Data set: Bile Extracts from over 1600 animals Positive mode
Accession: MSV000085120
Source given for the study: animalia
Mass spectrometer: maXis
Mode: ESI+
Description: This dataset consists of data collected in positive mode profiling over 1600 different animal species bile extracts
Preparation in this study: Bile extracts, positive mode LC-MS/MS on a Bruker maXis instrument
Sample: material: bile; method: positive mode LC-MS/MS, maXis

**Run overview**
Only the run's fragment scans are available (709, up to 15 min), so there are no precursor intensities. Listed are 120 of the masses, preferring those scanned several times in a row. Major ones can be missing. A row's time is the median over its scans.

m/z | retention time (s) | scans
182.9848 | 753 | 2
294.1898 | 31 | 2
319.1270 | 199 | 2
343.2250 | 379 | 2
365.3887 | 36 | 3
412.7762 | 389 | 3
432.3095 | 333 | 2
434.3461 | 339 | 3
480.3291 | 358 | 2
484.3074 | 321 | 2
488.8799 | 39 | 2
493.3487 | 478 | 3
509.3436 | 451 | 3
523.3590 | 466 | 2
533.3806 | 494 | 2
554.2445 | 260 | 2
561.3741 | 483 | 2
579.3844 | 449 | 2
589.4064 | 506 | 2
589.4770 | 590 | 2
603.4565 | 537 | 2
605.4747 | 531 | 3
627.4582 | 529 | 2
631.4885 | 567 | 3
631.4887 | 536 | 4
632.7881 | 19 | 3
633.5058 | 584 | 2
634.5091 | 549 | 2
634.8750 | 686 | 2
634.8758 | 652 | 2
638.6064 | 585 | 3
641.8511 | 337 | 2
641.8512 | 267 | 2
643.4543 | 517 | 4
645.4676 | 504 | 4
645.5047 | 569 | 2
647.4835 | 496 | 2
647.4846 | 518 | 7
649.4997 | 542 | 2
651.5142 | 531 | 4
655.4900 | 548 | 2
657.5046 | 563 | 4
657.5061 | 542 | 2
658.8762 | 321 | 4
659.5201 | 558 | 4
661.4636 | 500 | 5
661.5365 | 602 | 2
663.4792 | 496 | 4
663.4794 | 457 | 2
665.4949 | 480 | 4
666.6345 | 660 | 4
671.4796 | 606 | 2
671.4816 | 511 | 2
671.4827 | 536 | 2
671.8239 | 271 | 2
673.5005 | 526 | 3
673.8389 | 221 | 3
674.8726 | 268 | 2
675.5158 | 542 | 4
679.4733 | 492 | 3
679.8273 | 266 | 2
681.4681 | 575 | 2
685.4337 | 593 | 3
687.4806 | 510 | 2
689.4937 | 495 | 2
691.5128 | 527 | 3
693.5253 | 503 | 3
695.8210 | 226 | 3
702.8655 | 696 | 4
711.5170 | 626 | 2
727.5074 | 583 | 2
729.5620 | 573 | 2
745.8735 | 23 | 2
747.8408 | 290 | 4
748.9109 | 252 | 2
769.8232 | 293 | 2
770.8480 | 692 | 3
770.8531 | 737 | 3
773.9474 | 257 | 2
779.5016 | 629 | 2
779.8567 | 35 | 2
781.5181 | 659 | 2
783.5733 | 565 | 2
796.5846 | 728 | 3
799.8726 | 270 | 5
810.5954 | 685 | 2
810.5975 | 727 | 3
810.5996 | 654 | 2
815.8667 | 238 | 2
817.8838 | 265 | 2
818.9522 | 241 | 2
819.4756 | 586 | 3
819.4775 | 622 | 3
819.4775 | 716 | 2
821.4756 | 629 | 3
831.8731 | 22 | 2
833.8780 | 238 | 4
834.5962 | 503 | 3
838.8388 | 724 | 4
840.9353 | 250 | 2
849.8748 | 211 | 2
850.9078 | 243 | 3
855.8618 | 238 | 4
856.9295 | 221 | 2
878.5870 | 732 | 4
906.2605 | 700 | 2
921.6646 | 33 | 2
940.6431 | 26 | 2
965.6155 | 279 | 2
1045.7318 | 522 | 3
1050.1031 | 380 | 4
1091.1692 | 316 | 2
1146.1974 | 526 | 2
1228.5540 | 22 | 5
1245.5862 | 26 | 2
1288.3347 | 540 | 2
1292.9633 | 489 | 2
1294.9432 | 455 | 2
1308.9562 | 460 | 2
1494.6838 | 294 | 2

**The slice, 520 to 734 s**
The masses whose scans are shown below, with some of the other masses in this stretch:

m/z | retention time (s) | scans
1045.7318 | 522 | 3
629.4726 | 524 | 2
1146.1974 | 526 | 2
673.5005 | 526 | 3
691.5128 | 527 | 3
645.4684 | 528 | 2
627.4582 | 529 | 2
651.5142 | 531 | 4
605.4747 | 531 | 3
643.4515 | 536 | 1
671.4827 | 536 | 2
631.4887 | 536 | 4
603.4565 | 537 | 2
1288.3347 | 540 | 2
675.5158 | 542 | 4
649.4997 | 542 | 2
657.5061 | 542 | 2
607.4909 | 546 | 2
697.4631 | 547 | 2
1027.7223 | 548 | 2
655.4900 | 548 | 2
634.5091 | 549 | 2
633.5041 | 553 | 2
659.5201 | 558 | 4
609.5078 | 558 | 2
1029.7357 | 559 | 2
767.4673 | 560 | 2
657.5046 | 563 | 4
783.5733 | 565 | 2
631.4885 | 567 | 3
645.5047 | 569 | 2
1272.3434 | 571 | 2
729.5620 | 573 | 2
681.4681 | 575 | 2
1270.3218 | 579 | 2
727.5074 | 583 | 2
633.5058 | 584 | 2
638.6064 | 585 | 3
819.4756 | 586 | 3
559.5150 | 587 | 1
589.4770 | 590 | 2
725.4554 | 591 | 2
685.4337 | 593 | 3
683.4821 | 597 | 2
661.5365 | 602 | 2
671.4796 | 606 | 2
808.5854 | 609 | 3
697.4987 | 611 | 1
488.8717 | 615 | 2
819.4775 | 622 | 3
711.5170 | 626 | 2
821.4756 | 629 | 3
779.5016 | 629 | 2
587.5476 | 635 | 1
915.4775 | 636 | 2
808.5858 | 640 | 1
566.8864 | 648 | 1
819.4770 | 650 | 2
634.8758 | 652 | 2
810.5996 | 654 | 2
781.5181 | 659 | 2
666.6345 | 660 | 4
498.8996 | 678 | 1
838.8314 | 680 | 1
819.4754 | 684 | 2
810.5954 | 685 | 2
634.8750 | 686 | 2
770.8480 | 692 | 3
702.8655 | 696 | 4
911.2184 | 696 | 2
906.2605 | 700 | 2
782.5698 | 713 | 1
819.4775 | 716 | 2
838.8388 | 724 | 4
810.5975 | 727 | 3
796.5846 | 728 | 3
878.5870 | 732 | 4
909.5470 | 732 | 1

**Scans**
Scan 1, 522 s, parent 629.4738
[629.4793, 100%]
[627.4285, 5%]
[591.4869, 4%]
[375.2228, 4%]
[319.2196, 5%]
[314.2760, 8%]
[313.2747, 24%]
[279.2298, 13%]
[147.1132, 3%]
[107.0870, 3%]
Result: Tentative composition C37H66NaO6+. This ion alone may not settle the call.

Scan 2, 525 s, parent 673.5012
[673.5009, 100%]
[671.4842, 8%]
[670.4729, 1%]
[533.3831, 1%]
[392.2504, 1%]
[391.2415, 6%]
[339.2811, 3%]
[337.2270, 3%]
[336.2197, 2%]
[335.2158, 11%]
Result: Assigned ions: 391.2415 C21H36NaO5+, 335.2158 C18H32NaO4+. Tentative composition C39H70NaO7+.

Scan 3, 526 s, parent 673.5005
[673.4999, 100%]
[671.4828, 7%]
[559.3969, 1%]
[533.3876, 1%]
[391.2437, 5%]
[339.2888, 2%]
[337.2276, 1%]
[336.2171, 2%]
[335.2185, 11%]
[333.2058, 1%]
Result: Assigned ions: 559.3969 C32H56NaO6+, 533.3876 C32H53O6+. Tentative composition C39H70NaO7+.

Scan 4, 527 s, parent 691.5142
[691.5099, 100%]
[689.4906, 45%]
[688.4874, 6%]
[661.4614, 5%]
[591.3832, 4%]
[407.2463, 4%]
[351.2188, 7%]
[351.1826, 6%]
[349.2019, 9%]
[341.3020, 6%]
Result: Tentative composition C39H72NaO8+. This ion alone may not settle the call.

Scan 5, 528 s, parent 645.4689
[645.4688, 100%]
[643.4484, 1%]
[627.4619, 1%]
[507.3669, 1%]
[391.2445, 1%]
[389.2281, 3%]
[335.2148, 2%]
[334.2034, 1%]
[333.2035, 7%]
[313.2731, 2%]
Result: Assigned ions: 389.2281 C21H34NaO5+, 335.2148 C18H32NaO4+, 313.2731 C19H37O3+. Likely formula C37H66O7 ([M+Na]+, ion C37H66NaO7+).

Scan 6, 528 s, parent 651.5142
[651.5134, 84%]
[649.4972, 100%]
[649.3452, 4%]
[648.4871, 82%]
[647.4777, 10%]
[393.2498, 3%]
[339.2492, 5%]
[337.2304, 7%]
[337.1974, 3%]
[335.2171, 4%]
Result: Tentative composition C39H71O7+. This ion alone may not settle the call. Some main peaks are unassigned, so the spectrum may be mixed.

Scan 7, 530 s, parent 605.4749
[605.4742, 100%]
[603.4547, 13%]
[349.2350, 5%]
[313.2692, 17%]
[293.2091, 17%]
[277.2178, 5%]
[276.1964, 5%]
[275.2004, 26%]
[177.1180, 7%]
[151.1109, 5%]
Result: Peaks explained: 293.2091 C18H29O3+, 275.2004 C18H27O2+. Tentative composition C37H65O6+.
Possible structures (probability):
CCCCCCCCCCCCC(O)C1CCC(C2CCC(CC=CCCCCCCC(O)CC3=CC(C)OC3=O)O2)O1 as [M+H]+, p=0.07
CCCCCCCCCCC(O)C1CCC(C2CCC(C3CCC(CCCCCCCCCC4=CC(C)OC4=O)O3)O2)O1 as [M+H]+, p=0.04
Bullatacin, CCCCCCCCCCC(O)C1CCC(C2CCC(C(O)CCCCCCCCCCC(O)CC3=CC(C)OC3=O)O2)O1 as [M+H-H2O]+, p=0.04
something else, p=0.85

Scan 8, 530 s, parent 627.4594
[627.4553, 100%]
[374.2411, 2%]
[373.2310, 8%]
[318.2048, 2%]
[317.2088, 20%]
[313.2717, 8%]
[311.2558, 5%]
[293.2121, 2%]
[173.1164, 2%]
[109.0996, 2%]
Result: Tentative composition C37H64NaO6+. This ion alone may not settle the call.

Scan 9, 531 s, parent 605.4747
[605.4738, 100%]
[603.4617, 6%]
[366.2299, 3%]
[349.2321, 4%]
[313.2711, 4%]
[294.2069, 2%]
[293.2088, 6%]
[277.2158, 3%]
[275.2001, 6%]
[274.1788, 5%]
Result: Tentative composition C35H66NaO6+. A better scan would help confirm this.

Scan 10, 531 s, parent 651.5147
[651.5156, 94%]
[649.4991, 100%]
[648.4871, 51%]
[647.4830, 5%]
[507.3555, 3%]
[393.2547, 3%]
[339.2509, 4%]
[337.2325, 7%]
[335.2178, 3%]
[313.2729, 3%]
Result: Tentative composition C39H71O7+. This ion alone may not settle the call.

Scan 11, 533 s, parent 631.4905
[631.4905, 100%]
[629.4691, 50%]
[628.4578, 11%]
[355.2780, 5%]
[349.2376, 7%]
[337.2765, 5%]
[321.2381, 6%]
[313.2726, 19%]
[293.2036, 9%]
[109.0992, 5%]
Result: Ion formula C37H68NaO6+; adduct and structure open. A better scan would help confirm this.

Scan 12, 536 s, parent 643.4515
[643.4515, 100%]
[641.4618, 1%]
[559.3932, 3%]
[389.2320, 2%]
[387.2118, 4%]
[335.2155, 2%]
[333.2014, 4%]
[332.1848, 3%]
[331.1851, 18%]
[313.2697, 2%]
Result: Assigned product ions: 387.2118 C21H32NaO5+, 331.1851 C18H28NaO4+. Tentative composition C37H64NaO7+.

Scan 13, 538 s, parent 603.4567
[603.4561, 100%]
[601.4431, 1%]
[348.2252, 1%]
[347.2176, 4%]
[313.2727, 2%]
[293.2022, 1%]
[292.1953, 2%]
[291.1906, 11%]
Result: Peaks explained: 347.2176 C19H32NaO4+, 313.2727 C19H37O3+, 291.1906 C16H28NaO3+. Tentative composition C35H64NaO6+.

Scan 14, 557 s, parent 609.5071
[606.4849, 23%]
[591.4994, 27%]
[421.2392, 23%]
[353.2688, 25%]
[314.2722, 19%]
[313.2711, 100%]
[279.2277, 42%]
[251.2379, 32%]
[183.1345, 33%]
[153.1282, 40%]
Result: Precursor loses H2O to 591.4994. Fragments: 313.2711 C19H37O3+, 153.1282 C10H17O+. Tentative composition C37H69O6+.

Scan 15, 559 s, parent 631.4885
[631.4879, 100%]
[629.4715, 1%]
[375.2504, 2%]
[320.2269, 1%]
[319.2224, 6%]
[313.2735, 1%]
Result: Fragment formulas: 375.2504 C21H36NaO4+, 313.2735 C19H37O3+. Tentative composition C37H68NaO6+.

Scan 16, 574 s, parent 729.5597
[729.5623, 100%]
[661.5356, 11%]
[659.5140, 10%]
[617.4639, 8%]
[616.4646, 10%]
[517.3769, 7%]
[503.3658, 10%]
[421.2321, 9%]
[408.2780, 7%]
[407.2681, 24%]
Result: Formula: undetermined. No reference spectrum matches.

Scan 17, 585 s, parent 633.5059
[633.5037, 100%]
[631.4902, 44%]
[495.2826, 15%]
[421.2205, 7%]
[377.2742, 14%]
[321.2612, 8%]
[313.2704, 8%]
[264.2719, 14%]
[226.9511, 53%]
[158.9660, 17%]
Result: Tentative composition C34H69N2O8+. A better scan would help confirm this.

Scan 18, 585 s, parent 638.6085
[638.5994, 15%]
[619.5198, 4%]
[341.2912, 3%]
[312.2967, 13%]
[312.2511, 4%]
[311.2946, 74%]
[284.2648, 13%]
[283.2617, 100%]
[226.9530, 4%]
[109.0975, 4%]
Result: Peaks explained: 311.2946 C20H39O2+, 283.2617 C18H35O2+. Tentative composition C40H80NO4+.

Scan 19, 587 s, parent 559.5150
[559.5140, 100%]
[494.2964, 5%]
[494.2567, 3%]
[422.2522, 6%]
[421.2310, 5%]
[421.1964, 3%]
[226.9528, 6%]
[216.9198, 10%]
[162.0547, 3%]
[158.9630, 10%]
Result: Likely inorganic or metal-containing ion. A better scan would help confirm this.

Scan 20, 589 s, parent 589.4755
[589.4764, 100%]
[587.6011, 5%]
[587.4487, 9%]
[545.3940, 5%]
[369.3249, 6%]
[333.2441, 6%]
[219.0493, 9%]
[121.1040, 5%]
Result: Tentative composition C35H66NaO5+. A better scan would help confirm this.

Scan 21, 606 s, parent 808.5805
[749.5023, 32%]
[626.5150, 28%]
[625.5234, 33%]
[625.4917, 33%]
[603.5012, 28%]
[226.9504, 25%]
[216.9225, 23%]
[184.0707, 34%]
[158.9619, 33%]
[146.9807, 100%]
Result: Precursor loses C3H9N to 749.5023. Peaks explained: 749.5023 C41H75NaO8P+, 146.9807 C2H5NaO4P+. Tentative composition C44H84NNaO8P+.

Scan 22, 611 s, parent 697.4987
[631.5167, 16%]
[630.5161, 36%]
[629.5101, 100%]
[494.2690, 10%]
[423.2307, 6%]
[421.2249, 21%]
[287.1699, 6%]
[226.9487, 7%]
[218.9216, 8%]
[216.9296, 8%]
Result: Likely inorganic or metal-containing ion.

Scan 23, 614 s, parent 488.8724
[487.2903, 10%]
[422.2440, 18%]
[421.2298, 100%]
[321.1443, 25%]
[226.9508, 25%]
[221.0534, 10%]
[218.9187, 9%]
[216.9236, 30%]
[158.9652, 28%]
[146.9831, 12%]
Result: Likely inorganic or metal-containing ion.

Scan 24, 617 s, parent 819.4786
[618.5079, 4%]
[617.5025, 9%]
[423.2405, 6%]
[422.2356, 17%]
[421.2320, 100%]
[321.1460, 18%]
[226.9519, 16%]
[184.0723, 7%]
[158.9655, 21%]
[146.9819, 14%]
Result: Tentative composition C36H78NaO14P2+. A better scan would help confirm this.

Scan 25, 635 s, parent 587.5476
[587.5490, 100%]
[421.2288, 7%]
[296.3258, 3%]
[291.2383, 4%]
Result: Likely inorganic or metal-containing ion. A better scan would help confirm this.

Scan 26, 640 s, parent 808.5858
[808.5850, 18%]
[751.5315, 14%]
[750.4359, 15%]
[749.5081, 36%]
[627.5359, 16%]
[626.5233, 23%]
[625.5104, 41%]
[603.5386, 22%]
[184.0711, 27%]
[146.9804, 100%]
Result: Precursor loses C3H9N to 749.5081. Fragment formulas: 749.5081 C43H74O8P+, 627.5359 C41H71O4+, 603.5386 C39H71O4+, 184.0711 C5H15NO4P+. Ion formula C46H83NO8P+; adduct and structure open.

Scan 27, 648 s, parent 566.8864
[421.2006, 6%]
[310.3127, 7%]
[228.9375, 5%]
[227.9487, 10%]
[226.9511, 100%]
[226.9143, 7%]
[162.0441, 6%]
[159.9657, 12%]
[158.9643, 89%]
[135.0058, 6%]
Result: Likely salt cluster ion.

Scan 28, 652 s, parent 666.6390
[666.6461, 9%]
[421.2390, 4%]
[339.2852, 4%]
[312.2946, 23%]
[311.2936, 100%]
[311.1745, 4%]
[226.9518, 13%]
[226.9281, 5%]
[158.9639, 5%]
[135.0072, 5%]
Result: Ion formula C42H84NO4+; adduct and structure open. A better scan would help confirm this.

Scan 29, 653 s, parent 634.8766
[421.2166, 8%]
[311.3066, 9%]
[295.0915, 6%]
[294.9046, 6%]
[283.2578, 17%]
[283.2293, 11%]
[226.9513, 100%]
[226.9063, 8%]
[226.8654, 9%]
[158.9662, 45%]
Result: Likely salt cluster ion.

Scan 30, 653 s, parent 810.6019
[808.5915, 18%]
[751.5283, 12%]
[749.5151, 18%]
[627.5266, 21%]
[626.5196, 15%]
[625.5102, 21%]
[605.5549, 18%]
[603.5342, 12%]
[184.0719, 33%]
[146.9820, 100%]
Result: Precursor loses C3H9N to 751.5283. Likely the lipid PC 38:4 (C46H84NO8P, [M+H]+). A better scan would help confirm this.

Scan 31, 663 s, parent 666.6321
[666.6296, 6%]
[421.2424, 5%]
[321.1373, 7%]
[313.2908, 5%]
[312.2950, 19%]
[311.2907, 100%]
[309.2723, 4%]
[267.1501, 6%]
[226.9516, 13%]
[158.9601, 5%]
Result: Tentative composition C42H84NO4+. A better scan would help confirm this.

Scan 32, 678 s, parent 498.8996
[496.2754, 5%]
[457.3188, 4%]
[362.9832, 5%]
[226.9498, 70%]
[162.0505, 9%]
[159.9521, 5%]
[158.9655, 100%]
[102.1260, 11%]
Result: Likely salt cluster ion.

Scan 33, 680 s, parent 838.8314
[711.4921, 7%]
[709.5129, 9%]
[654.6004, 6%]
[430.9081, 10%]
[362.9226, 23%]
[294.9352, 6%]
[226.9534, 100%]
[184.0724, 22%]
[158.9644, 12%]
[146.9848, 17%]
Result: Probably not a sample metabolite as such: salt cluster ion, C12H8O20F6Na11+. A better scan would help confirm this.

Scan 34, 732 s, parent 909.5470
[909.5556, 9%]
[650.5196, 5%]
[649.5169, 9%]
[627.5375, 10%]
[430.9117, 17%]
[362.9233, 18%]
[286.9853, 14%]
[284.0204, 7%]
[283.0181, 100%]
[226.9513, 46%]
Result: Lipid PI 38:4 (C47H83O13P, [M+Na]+); chains and positions are not fixed.

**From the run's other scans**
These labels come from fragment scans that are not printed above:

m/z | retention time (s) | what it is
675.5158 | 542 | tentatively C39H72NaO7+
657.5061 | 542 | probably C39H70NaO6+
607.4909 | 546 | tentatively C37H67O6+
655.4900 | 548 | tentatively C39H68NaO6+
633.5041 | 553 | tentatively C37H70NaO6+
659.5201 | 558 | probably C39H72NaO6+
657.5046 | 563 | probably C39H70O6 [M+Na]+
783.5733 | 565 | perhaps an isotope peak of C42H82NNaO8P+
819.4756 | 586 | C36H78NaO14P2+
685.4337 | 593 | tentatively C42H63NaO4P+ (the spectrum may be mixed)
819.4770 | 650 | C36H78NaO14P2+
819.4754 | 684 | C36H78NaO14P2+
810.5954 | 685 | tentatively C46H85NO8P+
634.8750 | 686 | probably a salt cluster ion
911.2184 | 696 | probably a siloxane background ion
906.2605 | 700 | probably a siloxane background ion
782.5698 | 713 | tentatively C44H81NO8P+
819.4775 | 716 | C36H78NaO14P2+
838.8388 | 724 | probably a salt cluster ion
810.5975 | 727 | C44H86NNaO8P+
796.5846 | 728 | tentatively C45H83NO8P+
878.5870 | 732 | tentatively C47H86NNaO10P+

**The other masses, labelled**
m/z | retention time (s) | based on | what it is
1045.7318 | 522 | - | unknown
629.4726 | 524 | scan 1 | tentatively C37H66NaO6+
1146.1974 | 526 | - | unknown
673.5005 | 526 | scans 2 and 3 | tentatively C39H70NaO7+
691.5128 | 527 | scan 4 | tentatively C39H72NaO8+
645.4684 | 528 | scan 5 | probably C37H66O7 [M+Na]+
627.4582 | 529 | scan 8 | tentatively C37H64NaO6+
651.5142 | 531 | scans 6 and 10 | tentatively C39H71O7+ (the spectrum may be mixed)
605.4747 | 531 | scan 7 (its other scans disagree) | tentatively C37H65O6+
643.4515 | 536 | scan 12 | tentatively C37H64NaO7+
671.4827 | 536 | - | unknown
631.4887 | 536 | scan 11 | probably C37H68NaO6+
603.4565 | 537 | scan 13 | tentatively C35H64NaO6+
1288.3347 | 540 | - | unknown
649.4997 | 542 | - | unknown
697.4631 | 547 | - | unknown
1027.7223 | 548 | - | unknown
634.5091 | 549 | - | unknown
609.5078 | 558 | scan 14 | tentatively C37H69O6+
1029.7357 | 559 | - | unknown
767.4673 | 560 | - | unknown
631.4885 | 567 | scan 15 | tentatively C37H68NaO6+
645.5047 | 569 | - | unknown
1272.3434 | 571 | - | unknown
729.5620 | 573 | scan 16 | unknown
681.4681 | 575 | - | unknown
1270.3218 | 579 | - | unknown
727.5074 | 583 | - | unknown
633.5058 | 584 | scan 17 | tentatively C34H69N2O8+
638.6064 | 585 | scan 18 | tentatively C40H80NO4+
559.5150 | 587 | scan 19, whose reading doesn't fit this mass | unknown
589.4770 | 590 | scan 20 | tentatively C35H66NaO5+
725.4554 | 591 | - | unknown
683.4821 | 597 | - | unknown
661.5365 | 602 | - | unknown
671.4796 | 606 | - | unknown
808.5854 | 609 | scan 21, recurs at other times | tentatively C44H84NNaO8P+ (perhaps background, or a peak's tail)
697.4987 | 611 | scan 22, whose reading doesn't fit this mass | unknown
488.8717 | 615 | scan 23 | probably an inorganic or metal-containing ion
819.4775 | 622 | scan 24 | tentatively C36H78NaO14P2+
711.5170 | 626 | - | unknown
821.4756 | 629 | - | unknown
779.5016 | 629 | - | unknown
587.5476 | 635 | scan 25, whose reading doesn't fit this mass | unknown
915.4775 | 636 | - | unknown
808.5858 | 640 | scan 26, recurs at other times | C46H83NO8P+ (perhaps background, or a peak's tail)
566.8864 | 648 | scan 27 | probably a salt cluster ion
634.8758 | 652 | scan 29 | probably a salt cluster ion
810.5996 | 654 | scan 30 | likely PC 38:4, C46H84NO8P [M+H]+
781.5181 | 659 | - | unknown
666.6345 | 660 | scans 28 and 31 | probably C42H84NO4+
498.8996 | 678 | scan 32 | probably a salt cluster ion
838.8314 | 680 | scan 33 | probably a salt cluster ion
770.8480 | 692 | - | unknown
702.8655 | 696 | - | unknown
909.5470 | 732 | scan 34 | PI 38:4, C47H83O13P [M+Na]+